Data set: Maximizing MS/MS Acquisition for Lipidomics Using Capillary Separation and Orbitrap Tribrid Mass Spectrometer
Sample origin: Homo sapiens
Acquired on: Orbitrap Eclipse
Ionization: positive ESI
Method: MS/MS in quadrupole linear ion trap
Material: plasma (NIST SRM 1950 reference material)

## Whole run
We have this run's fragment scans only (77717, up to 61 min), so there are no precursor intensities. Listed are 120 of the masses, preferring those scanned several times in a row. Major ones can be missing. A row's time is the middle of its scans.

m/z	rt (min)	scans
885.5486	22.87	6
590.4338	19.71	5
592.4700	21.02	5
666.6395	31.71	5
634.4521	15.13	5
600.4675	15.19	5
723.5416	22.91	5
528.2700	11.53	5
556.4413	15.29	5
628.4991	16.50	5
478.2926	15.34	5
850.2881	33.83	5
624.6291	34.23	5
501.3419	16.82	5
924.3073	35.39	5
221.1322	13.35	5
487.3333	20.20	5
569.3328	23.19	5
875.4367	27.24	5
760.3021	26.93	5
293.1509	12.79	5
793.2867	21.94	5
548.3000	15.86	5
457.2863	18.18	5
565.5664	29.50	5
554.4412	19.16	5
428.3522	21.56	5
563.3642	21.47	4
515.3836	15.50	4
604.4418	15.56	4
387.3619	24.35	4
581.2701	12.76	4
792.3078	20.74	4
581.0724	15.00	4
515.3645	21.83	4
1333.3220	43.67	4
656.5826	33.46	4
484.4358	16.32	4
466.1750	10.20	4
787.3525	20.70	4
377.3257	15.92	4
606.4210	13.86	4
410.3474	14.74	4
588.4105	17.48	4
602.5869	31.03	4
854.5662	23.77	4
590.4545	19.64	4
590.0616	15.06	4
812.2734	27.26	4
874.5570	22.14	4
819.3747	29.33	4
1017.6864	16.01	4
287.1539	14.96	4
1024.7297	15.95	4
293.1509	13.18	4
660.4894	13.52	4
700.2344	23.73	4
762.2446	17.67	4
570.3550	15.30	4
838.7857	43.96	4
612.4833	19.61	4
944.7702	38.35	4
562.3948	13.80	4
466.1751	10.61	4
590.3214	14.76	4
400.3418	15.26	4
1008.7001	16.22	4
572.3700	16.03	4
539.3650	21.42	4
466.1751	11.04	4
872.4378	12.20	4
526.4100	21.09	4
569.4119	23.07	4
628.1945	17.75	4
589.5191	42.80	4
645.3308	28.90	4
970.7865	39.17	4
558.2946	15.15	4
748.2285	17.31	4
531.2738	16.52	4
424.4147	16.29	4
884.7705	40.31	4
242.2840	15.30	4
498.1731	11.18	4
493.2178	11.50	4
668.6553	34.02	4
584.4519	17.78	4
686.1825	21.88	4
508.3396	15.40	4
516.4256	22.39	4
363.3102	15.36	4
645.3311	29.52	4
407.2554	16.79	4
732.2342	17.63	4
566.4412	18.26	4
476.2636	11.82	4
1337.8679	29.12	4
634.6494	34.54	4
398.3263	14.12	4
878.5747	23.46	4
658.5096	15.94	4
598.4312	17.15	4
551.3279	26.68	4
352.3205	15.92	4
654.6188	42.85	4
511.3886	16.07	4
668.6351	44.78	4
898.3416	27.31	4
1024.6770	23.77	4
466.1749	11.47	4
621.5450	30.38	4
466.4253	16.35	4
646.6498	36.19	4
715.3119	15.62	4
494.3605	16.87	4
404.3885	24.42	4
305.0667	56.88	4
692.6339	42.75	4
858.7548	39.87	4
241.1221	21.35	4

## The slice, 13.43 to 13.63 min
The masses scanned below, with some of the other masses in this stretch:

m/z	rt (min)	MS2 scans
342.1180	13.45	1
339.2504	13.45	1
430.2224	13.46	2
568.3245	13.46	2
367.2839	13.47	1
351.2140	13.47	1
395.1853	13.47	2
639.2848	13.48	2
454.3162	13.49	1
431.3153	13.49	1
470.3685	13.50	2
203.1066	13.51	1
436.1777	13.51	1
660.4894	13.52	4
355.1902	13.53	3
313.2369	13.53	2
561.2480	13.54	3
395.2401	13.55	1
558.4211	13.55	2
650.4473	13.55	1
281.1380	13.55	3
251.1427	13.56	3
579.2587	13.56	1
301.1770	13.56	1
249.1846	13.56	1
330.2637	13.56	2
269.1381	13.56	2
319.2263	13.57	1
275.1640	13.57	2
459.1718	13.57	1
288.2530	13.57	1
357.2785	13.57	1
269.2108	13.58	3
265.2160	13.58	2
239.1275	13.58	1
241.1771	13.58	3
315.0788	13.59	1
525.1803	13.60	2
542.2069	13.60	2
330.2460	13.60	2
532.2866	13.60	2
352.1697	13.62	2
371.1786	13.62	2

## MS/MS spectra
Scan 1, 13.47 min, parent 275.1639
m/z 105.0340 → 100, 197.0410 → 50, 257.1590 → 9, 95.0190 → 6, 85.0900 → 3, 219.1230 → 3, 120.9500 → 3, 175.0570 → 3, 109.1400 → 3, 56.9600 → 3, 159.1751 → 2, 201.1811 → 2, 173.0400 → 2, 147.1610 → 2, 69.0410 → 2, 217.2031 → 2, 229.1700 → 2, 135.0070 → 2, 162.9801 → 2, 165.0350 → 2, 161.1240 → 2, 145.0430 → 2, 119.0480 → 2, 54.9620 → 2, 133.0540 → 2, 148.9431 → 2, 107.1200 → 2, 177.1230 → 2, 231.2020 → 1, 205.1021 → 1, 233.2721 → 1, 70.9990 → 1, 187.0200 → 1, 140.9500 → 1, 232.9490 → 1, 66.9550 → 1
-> Best ion formula, uncertain: C17H23O3+. Confidence 0.57.
Assigned peaks:
- 105.0340 C7H5O+

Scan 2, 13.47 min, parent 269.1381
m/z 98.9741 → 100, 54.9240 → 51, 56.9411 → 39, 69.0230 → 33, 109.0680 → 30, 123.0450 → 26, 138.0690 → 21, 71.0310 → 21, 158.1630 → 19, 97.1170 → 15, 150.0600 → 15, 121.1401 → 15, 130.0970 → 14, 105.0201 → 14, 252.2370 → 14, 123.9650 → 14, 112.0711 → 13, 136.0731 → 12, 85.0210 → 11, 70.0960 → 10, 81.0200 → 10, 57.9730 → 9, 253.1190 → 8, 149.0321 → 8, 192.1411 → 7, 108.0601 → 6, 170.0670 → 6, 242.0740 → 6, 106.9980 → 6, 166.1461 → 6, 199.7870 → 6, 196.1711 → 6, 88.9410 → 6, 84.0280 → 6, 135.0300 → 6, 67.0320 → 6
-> No annotation.

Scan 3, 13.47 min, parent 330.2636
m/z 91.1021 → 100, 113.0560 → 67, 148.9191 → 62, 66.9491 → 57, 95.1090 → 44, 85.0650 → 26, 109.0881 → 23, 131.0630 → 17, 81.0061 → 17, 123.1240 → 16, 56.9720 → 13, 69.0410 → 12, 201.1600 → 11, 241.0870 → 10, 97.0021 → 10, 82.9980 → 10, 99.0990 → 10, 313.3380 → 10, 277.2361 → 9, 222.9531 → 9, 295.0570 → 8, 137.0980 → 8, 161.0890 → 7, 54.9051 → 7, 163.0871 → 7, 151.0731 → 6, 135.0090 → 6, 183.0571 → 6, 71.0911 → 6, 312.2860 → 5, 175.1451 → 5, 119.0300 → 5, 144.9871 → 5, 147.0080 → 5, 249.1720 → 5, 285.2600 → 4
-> Best ion formula, uncertain: C18H36NO4+. Some main peaks are unassigned, so the spectrum may be mixed.

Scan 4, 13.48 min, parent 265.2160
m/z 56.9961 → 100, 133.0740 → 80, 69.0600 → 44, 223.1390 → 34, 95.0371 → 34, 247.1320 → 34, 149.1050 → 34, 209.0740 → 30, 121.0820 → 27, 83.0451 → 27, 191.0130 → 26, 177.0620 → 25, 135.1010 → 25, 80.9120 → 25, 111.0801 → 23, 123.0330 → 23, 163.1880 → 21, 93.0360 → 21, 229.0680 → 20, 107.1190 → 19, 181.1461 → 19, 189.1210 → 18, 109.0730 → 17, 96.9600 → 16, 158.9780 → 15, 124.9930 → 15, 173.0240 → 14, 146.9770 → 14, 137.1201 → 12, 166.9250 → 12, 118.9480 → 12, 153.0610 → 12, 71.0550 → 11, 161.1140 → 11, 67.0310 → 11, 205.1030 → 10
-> Unassigned.

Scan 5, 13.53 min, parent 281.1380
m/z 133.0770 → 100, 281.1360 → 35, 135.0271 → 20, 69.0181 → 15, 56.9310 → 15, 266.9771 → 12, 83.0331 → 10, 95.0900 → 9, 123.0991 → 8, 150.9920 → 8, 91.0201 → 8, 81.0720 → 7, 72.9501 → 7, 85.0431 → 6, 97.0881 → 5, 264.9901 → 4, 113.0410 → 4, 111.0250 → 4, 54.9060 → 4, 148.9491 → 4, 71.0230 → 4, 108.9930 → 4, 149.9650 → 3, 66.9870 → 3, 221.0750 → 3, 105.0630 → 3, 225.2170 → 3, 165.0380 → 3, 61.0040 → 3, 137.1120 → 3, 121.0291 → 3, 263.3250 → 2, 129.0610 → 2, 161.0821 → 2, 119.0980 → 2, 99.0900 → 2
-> Composition C15H21O5+; not identified further. This scan alone may not settle the call. Some main peaks are unassigned, so the spectrum may be mixed.

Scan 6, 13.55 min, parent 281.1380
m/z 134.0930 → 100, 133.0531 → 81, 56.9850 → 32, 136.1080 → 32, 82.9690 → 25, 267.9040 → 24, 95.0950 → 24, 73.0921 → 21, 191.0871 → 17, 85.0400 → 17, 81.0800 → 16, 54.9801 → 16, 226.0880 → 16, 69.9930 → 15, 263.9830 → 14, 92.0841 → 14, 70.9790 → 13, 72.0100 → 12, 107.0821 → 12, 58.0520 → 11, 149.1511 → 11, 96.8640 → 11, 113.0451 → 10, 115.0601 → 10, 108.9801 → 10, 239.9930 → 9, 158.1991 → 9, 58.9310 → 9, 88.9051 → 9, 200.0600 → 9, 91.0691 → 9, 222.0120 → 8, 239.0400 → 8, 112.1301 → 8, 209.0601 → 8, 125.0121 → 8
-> Composition C15H21O5+; not identified further. This scan alone may not settle the call. Some main peaks are unassigned, so the spectrum may be mixed.

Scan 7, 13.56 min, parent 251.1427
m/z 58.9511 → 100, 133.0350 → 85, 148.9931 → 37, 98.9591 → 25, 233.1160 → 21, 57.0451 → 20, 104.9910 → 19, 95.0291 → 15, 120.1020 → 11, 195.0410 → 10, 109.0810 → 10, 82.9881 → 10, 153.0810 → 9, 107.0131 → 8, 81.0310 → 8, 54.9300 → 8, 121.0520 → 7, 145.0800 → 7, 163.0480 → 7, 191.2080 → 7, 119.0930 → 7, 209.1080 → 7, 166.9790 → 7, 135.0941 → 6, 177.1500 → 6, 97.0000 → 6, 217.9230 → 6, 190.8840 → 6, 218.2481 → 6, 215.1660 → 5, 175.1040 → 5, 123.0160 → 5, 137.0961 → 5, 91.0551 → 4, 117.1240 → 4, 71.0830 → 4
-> No annotation.

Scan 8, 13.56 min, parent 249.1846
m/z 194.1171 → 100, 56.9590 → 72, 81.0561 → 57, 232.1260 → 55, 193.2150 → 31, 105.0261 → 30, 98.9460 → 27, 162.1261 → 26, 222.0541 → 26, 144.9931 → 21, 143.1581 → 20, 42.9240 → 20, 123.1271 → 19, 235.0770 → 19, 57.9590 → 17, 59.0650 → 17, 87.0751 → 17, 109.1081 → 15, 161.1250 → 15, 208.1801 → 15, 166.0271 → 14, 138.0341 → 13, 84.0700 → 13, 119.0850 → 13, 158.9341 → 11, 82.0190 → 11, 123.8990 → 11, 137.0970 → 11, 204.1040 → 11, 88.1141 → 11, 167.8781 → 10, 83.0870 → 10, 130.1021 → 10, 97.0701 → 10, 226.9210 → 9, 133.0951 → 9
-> Unknown.

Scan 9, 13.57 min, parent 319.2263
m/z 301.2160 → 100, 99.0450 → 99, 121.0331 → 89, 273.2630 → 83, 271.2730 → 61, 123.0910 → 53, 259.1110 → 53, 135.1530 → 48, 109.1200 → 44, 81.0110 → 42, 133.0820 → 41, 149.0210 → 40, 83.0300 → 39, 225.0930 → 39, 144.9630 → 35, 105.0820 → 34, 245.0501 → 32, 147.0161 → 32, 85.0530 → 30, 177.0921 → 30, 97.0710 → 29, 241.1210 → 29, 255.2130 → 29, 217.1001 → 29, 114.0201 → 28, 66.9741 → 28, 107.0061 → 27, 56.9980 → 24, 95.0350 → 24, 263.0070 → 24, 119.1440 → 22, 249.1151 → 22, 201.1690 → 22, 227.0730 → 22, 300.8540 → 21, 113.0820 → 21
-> Best ion formula, uncertain: C20H31O3+.

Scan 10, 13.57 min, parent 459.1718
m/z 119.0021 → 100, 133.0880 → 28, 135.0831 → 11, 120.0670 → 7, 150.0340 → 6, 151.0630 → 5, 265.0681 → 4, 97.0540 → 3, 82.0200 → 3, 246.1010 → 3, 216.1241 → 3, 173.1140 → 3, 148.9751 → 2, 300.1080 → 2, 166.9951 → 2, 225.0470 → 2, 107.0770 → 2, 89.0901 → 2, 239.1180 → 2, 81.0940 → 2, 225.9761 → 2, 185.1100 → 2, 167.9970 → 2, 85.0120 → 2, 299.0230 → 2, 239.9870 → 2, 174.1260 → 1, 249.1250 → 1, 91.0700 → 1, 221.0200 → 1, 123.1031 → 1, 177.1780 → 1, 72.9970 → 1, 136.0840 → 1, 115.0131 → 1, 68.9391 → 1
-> Not annotated.

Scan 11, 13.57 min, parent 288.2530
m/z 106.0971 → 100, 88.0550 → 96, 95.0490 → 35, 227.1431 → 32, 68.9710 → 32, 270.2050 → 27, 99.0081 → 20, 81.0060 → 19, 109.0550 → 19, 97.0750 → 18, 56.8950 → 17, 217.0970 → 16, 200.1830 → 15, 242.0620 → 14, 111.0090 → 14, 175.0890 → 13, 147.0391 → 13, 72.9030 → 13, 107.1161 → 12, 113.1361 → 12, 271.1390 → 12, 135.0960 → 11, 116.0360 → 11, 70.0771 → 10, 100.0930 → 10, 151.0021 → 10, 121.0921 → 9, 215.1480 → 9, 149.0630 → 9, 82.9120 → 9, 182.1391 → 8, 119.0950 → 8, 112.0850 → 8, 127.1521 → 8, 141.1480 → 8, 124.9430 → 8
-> Best ion formula, uncertain: C16H34NO3+. Some main peaks are unassigned, so the spectrum may be mixed.

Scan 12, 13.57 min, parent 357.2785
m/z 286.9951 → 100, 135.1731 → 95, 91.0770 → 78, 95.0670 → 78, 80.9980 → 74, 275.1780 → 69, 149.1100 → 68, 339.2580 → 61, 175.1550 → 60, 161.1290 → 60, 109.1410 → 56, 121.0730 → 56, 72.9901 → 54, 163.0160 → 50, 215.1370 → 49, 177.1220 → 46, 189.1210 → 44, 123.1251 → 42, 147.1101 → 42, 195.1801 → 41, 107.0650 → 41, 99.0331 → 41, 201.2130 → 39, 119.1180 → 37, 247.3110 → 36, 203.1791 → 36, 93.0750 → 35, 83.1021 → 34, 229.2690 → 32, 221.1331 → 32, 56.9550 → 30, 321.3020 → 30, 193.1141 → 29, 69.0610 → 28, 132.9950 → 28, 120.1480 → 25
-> Losses from the precursor: HCl to 321.3020.

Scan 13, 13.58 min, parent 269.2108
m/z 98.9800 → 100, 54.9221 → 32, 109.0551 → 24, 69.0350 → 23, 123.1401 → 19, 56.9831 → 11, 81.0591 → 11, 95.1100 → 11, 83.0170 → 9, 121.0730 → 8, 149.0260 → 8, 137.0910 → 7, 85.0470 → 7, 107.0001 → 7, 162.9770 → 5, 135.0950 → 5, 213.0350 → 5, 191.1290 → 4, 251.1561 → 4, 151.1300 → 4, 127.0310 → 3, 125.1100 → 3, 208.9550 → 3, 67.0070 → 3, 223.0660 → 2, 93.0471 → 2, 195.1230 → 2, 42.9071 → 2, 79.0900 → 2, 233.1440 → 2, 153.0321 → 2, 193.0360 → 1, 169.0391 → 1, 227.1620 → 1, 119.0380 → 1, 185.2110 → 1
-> Composition C16H29O3+; not identified further. This scan alone may not settle the call. Some main peaks are unassigned, so the spectrum may be mixed.

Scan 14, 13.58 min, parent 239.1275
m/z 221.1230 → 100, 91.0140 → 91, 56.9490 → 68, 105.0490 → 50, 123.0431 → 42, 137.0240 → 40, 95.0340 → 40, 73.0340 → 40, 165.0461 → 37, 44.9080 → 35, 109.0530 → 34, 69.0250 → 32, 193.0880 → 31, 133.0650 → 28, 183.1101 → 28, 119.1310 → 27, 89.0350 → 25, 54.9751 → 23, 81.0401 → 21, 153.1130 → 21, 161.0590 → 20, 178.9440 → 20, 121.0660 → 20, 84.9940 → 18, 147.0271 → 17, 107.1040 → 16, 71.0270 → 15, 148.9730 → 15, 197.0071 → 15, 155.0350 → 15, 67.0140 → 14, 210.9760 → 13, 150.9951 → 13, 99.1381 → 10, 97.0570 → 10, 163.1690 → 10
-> Best ion formula, uncertain: C13H19O4+. This ion alone may not settle the call. Some main peaks are unassigned, so the spectrum may be mixed.

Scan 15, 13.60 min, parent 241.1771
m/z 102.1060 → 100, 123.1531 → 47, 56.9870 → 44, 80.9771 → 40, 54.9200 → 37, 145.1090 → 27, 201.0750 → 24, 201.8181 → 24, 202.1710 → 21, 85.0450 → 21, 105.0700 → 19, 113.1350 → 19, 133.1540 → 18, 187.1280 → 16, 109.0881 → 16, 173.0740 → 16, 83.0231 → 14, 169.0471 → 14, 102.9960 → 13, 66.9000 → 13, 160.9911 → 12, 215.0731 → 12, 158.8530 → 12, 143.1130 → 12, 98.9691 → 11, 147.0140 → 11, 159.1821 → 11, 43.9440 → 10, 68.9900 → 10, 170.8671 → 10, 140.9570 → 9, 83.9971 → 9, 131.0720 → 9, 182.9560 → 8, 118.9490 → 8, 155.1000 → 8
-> Unassigned.

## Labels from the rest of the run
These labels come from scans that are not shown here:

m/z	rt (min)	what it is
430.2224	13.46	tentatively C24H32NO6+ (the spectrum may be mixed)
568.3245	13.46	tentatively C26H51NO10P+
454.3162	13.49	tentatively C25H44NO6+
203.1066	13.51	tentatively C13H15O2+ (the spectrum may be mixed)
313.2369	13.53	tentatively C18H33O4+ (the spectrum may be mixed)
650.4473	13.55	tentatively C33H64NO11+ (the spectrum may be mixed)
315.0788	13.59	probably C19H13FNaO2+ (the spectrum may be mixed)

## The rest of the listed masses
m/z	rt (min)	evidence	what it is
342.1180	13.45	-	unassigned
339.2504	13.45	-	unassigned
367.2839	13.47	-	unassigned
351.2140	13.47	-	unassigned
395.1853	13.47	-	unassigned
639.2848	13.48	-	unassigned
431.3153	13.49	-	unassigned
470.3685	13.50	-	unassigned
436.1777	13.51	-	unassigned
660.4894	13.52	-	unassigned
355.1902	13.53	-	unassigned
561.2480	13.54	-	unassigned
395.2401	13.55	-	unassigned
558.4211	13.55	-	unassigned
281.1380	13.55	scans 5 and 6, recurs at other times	probably C15H21O5+ (the spectrum may be mixed) (perhaps background, or a peak's tail)
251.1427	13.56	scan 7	unassigned
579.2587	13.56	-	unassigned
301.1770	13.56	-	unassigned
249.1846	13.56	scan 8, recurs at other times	unassigned (perhaps background, or a peak's tail)
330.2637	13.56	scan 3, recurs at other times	tentatively C18H36NO4+ (the spectrum may be mixed) (perhaps background, or a peak's tail)
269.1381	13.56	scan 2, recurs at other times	unassigned (perhaps background, or a peak's tail)
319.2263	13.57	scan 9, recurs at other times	tentatively C20H31O3+ (perhaps background, or a peak's tail)
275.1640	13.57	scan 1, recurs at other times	tentatively C17H23O3+ (perhaps background, or a peak's tail)
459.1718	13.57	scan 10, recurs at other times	unassigned (perhaps background, or a peak's tail)
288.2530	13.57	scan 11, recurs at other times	tentatively C16H34NO3+ (the spectrum may be mixed) (perhaps background, or a peak's tail)
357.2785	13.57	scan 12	unassigned
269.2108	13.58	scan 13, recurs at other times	probably C16H29O3+ (the spectrum may be mixed) (perhaps background, or a peak's tail)
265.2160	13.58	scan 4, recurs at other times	unassigned (perhaps background, or a peak's tail)
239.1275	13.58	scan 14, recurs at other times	tentatively C13H19O4+ (the spectrum may be mixed) (perhaps background, or a peak's tail)
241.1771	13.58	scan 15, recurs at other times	unassigned (perhaps background, or a peak's tail)
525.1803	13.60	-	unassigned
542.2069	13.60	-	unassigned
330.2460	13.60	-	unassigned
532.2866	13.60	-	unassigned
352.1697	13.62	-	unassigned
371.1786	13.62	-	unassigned